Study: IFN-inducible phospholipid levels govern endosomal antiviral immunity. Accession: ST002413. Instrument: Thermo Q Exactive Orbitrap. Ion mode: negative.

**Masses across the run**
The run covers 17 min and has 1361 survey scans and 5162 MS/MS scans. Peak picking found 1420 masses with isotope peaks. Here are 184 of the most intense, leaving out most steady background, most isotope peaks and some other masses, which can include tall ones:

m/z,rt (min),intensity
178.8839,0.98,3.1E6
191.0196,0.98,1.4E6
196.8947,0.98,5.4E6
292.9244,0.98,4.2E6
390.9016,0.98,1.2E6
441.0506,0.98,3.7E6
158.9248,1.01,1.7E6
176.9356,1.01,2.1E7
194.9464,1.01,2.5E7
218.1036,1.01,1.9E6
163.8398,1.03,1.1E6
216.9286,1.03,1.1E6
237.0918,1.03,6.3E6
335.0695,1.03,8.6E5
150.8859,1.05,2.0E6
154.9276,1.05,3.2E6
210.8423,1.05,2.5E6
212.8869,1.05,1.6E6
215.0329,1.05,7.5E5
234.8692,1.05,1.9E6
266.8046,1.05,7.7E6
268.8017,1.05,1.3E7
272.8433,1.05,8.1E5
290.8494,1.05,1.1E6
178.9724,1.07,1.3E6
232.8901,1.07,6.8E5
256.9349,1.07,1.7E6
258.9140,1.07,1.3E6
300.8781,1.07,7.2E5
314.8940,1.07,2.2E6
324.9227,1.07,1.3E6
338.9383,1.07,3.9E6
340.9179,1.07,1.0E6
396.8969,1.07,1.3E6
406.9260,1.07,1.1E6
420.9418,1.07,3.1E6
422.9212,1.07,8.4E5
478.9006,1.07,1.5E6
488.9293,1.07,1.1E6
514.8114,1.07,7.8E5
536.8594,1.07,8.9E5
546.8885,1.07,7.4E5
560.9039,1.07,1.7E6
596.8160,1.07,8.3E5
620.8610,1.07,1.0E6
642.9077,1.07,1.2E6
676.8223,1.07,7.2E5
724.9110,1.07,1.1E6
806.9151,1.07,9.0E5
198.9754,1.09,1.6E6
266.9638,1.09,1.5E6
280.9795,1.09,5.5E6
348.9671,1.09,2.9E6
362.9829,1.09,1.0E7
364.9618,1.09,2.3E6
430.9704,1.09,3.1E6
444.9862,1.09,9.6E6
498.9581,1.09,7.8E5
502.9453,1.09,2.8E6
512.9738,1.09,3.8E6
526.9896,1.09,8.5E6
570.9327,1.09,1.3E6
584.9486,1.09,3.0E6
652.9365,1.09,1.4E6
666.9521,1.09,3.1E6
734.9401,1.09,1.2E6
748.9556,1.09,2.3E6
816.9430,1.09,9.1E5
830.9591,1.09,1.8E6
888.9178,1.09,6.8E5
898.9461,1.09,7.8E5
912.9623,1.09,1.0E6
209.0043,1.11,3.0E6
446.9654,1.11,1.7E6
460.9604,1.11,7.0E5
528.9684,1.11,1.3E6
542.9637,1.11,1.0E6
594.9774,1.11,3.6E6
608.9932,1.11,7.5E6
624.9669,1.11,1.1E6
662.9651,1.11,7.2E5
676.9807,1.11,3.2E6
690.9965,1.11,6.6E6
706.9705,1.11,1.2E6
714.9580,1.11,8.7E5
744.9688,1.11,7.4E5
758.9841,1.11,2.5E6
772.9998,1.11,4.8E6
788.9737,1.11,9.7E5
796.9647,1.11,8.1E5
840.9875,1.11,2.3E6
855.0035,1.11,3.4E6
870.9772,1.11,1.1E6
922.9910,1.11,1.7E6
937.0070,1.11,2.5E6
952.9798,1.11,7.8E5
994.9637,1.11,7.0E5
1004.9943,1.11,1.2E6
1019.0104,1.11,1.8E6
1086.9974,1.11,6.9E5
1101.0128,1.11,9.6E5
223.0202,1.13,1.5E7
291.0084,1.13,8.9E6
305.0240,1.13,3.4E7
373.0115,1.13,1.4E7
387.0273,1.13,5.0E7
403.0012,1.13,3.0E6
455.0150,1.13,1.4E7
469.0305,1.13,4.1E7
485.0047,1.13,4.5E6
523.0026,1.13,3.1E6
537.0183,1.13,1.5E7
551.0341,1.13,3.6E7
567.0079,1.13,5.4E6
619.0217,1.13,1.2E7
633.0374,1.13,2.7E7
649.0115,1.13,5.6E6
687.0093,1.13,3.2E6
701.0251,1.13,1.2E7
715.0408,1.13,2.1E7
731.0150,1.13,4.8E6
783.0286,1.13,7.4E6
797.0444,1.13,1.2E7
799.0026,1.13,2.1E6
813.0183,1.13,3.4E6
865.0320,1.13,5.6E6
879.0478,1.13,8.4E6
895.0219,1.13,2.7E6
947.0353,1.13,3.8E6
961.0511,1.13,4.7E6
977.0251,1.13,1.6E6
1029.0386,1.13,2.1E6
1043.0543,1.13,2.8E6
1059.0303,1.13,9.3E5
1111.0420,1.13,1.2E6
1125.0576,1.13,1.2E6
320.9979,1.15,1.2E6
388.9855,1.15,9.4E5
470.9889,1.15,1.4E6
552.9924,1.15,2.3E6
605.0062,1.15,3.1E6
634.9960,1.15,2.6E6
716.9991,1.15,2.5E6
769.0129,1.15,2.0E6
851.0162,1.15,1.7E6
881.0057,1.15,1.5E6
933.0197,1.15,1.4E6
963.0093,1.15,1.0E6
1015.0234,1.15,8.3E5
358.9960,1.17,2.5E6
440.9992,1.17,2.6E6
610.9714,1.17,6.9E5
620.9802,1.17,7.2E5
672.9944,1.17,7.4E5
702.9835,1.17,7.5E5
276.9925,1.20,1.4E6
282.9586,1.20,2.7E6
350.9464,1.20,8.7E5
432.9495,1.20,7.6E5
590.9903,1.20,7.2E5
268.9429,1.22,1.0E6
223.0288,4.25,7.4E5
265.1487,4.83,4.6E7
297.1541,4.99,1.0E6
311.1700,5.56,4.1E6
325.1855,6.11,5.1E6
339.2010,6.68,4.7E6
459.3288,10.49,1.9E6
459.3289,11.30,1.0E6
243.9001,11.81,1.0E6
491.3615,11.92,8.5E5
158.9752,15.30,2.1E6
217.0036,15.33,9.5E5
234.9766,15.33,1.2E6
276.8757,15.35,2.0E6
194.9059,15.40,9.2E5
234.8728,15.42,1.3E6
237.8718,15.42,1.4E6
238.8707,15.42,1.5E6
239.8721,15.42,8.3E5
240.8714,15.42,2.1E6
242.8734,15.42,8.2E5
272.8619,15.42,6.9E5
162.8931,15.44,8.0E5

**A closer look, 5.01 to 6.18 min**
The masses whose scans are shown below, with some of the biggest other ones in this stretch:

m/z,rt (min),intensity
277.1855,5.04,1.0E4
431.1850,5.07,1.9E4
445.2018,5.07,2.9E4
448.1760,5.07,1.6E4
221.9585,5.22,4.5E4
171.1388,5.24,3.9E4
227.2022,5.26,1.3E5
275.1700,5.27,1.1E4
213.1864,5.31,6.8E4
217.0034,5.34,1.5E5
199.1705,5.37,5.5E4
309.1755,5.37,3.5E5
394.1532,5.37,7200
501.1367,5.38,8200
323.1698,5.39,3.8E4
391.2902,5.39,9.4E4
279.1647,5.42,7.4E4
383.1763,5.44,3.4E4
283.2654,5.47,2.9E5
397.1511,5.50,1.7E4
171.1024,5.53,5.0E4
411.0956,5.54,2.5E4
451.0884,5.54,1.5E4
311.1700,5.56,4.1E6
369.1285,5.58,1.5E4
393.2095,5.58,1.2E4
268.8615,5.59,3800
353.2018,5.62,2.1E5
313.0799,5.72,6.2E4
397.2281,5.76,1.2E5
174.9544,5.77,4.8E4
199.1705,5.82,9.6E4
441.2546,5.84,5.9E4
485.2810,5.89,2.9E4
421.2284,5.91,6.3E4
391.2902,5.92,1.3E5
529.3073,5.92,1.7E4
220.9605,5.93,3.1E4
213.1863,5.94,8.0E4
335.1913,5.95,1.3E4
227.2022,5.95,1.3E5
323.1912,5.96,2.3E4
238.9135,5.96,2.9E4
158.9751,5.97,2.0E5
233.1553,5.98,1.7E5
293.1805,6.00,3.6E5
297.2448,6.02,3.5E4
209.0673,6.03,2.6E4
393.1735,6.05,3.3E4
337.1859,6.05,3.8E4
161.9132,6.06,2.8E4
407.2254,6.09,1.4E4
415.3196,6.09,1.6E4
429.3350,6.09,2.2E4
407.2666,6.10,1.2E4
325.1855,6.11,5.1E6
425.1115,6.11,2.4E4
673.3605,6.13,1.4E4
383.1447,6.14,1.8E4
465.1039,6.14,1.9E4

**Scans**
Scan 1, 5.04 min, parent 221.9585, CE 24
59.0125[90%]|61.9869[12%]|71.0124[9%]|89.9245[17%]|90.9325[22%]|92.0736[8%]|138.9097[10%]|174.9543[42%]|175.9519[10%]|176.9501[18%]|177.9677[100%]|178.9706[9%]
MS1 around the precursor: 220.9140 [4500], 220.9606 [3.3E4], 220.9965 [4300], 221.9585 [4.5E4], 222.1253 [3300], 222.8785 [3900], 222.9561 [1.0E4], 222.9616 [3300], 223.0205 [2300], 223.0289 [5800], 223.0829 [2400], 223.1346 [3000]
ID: Likely inorganic or metal-containing ion.

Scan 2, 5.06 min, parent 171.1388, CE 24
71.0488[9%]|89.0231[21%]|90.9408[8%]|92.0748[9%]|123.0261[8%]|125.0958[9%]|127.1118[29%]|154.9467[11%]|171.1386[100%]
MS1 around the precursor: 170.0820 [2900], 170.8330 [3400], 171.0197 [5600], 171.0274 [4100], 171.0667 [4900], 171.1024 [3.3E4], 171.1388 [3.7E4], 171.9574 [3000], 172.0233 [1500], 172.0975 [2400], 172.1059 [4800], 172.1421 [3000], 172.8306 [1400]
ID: Tentative composition C10H19O2-. This scan alone may not settle the call. The spectrum may be mixed.

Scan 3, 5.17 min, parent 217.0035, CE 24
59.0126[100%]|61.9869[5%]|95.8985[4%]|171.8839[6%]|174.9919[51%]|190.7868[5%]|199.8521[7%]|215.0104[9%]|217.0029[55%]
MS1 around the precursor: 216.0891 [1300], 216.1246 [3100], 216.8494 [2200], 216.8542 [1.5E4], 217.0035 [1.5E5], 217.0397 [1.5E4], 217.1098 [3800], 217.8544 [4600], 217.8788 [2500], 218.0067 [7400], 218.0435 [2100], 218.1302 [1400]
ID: Ranked ion formulas (unconfirmed): C4H11O6P2-, score 0.67. If right, neutral C4H12O6P2, [M-H]-. Assuming C4H11O6P2-: peaks explained: 174.9919 C2H9O5P2-, 59.0126 C2H3O2-. Mass differences fit C2H2O to 174.9919.

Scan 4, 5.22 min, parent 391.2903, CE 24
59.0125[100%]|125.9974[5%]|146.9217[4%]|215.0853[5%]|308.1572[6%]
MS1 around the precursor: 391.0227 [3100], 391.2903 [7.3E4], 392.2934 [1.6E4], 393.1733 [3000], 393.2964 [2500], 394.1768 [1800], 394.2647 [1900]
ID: Ranked ion formulas (unconfirmed): C21H43O4S-, score 0.20.

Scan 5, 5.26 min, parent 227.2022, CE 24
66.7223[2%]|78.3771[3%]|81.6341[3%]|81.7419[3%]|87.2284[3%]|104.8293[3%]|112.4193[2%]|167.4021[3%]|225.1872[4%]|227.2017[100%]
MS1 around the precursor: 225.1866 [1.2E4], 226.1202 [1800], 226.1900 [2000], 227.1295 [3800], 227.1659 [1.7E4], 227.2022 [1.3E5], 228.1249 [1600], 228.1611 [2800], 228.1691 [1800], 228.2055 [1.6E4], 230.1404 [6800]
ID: The ion is C14H27O2-. This scan alone may not settle the call.

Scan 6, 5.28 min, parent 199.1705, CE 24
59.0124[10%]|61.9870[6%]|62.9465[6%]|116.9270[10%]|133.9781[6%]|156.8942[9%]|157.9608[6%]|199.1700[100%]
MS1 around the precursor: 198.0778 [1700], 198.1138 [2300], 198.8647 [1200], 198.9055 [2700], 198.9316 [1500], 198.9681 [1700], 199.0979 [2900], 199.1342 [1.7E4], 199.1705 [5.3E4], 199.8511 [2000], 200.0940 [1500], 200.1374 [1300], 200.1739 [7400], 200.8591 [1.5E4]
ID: The ion is C12H23O2-. This scan alone may not settle the call.

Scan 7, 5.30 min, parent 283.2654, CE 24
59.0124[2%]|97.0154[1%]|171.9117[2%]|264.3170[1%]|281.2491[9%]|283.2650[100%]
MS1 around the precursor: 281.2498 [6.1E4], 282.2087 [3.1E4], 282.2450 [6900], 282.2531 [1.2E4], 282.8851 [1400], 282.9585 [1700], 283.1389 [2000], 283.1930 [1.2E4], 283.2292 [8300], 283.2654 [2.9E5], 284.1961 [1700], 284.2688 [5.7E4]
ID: C18H35O2-; most likely C18H36O2 as [M-H]-. No structure assigned.

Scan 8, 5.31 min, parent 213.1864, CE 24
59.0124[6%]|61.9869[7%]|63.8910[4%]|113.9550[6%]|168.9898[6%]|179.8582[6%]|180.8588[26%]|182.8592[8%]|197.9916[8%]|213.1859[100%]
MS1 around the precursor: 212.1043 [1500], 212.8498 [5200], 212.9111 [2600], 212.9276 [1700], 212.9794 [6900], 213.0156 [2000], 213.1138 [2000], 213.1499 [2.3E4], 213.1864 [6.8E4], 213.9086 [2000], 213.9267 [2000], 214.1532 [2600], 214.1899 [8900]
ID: The ion is C13H25O2-. This scan alone may not settle the call.

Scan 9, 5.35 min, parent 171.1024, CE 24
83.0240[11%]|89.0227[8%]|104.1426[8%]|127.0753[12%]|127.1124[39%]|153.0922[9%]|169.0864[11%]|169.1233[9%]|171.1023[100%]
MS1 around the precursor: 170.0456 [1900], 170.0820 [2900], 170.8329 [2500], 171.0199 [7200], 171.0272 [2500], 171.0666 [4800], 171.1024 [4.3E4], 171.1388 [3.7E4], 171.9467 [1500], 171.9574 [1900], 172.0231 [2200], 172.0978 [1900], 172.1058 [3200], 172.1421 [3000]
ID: Ranked ion formulas (unconfirmed): C9H15O3-, score 0.92. Assuming C9H15O3-: peaks explained: 153.0922 C9H13O2-, 127.1124 C8H15O-, 127.0753 C7H11O2-. Mass differences fit CO2 to 127.1124. The spectrum may be mixed.

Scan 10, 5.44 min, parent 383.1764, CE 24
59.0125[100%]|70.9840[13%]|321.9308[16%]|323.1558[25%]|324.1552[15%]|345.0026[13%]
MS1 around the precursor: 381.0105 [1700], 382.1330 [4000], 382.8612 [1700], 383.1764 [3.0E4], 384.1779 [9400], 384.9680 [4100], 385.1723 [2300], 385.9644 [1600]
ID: Ranked ion formulas (unconfirmed): C25H23N2O2-, score 0.27. Mass differences fit C2H4O2 to 323.1558.

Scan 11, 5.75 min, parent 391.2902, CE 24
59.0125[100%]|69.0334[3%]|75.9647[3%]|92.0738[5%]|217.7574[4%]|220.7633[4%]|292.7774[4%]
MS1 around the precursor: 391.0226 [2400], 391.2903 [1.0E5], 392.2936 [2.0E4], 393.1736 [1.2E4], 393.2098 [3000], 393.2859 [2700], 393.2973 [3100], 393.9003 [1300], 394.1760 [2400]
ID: Ranked ion formulas (unconfirmed): C21H43O4S-, score 0.20.

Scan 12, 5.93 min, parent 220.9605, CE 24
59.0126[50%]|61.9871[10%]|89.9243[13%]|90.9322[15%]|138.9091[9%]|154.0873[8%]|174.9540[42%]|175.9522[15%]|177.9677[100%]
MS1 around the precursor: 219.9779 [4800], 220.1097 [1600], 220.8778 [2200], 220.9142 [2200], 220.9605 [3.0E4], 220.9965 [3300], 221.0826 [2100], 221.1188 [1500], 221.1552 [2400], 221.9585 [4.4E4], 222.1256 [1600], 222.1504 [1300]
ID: Likely inorganic or metal-containing ion.

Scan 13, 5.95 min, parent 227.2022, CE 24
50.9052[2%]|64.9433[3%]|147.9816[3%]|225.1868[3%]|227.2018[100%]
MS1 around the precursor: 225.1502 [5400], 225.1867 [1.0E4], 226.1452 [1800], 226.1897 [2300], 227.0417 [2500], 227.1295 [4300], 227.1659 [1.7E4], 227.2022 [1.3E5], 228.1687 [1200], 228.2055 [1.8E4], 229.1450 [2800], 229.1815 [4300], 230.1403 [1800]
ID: The ion is C14H27O2-.

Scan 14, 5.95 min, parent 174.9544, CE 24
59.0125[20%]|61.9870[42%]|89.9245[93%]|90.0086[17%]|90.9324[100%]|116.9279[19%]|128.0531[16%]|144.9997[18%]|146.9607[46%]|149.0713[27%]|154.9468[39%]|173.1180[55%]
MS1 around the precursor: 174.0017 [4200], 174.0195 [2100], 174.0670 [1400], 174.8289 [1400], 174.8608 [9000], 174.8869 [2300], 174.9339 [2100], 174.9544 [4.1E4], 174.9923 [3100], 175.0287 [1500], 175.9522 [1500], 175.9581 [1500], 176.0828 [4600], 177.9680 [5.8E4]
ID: Likely inorganic or metal-containing ion.

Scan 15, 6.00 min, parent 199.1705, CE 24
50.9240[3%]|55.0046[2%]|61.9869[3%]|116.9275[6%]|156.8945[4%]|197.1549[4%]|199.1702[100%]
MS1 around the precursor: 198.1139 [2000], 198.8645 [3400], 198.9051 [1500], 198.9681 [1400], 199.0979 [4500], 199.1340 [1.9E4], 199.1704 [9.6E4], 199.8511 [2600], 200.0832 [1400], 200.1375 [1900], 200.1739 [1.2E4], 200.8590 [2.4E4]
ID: Tentative composition C12H23O2-.

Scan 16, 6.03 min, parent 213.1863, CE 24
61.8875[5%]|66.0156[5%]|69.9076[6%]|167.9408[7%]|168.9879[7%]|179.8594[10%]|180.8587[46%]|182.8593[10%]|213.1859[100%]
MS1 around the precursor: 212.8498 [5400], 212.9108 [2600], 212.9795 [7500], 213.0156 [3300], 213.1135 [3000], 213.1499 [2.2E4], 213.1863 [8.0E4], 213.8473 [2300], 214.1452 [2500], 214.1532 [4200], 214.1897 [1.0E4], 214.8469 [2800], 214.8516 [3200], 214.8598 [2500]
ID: Likely inorganic or metal-containing ion.

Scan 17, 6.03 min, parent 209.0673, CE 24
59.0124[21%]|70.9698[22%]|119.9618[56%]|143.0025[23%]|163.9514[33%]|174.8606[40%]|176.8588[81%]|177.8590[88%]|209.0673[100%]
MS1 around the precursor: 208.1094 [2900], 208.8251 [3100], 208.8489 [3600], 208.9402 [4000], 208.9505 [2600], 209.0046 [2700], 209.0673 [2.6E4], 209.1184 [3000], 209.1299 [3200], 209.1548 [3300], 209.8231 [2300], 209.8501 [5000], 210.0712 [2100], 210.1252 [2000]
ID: Likely inorganic or metal-containing ion. This scan alone may not settle the call. The spectrum may be mixed.

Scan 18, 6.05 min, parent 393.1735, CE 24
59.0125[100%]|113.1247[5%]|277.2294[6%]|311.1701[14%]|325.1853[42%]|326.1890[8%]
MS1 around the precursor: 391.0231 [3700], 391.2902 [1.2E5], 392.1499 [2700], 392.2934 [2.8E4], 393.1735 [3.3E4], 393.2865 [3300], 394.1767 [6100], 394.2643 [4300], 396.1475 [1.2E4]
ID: Ranked ion formulas (unconfirmed): C21H29O5S-, score 0.46; C21H26FO6-, score 0.20.

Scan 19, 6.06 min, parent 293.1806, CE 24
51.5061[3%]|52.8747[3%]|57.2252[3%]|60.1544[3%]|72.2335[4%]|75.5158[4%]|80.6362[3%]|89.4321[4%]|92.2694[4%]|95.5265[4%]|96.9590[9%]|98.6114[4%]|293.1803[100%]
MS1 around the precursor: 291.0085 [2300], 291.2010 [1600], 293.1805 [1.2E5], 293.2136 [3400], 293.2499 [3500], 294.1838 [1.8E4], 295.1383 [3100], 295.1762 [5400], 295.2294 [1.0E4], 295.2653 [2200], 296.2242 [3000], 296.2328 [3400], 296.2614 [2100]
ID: Tentative composition C14H29O4S-. This scan alone may not settle the call.

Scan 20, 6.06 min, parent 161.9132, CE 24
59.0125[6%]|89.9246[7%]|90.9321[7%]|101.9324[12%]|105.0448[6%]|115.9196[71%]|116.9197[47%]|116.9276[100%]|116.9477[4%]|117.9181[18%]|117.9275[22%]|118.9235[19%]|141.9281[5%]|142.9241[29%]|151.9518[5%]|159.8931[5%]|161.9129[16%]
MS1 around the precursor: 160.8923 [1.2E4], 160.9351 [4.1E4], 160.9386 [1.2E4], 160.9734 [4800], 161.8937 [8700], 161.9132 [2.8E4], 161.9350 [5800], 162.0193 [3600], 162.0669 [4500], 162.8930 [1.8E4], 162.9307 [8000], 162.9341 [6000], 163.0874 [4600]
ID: Likely inorganic or metal-containing ion. The spectrum may be mixed.

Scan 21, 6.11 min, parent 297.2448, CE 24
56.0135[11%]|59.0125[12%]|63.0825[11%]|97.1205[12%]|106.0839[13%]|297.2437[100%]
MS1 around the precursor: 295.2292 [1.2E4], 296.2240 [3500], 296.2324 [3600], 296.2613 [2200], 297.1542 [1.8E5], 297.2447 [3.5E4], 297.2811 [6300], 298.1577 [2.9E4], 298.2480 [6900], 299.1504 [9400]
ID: Tentative composition C18H33O3-. This scan alone may not settle the call. The spectrum may be mixed.

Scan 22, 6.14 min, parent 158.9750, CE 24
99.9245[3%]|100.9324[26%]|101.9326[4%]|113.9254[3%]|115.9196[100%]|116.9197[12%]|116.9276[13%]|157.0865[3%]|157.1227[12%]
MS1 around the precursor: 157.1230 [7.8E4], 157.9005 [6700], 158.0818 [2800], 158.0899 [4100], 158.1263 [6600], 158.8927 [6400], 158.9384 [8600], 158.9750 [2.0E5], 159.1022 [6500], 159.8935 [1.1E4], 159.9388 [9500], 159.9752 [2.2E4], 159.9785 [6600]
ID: Likely inorganic or metal-containing ion.

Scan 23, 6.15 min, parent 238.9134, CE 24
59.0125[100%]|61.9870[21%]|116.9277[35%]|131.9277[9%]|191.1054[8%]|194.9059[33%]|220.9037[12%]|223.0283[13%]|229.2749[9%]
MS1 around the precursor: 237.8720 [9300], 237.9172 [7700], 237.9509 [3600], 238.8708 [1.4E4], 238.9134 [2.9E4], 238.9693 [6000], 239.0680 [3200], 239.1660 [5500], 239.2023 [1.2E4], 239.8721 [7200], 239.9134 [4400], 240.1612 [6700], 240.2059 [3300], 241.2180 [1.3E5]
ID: Unknown. The spectrum may be mixed.

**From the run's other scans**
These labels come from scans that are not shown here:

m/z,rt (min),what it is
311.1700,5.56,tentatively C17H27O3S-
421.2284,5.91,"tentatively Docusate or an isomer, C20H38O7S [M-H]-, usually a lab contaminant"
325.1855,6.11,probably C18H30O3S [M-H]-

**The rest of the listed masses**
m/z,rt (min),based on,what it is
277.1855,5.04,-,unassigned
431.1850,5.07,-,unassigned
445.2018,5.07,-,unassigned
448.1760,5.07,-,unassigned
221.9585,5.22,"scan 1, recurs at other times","probably an inorganic or metal-containing ion (perhaps background, or a peak's tail)"
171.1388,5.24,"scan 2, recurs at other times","tentatively C10H19O2- (the spectrum may be mixed) (perhaps background, or a peak's tail)"
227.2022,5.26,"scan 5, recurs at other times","probably C14H27O2- (perhaps background, or a peak's tail)"
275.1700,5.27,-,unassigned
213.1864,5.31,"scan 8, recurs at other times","probably C13H25O2- (perhaps background, or a peak's tail)"
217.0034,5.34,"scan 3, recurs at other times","unassigned (perhaps background, or a peak's tail)"
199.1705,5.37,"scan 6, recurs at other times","probably C12H23O2- (perhaps background, or a peak's tail)"
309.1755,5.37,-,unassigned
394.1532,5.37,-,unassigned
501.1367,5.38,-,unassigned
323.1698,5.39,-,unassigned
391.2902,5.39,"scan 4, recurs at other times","unassigned (perhaps background, or a peak's tail)"
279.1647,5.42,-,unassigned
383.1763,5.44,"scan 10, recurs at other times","unassigned (perhaps background, or a peak's tail)"
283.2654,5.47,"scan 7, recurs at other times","probably C18H36O2 [M-H]- (perhaps background, or a peak's tail)"
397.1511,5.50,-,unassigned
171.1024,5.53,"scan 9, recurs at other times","unassigned (perhaps background, or a peak's tail)"
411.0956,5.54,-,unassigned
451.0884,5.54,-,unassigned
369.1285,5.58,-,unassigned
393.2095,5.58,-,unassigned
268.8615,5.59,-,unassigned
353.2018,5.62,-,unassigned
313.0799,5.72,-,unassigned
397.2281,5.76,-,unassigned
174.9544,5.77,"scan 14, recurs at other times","probably an inorganic or metal-containing ion (perhaps background, or a peak's tail)"
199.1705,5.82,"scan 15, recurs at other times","tentatively C12H23O2- (perhaps background, or a peak's tail)"
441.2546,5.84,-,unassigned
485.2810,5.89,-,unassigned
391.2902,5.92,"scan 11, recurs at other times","unassigned (perhaps background, or a peak's tail)"
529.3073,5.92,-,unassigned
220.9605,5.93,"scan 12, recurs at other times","probably an inorganic or metal-containing ion (perhaps background, or a peak's tail)"
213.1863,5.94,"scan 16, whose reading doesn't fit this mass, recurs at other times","unassigned (perhaps background, or a peak's tail)"
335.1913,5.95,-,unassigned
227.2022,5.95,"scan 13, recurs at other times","probably C14H27O2- (perhaps background, or a peak's tail)"
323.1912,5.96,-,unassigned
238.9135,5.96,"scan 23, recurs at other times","unassigned (perhaps background, or a peak's tail)"
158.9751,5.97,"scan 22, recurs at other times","probably an inorganic or metal-containing ion (perhaps background, or a peak's tail)"
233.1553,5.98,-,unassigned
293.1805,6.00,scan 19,tentatively C14H29O4S-
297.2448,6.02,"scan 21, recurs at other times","tentatively C18H33O3- (the spectrum may be mixed) (perhaps background, or a peak's tail)"
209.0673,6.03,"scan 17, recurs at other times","probably an inorganic or metal-containing ion (perhaps background, or a peak's tail)"
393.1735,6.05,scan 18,unassigned
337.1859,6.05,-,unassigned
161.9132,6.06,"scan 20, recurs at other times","probably an inorganic or metal-containing ion (perhaps background, or a peak's tail)"
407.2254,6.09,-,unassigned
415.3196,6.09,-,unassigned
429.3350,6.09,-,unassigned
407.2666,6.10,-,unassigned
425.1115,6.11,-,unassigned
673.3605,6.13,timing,probably [2M+Na-2H]- of the molecule that gives 325.1855 (C18H30O3S)
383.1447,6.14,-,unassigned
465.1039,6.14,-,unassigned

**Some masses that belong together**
- At 6.11 min, 2 masses probably come from one molecule, C18H30O3S: 325.1855 [M-H]- and 673.3605 [2M+Na-2H]-.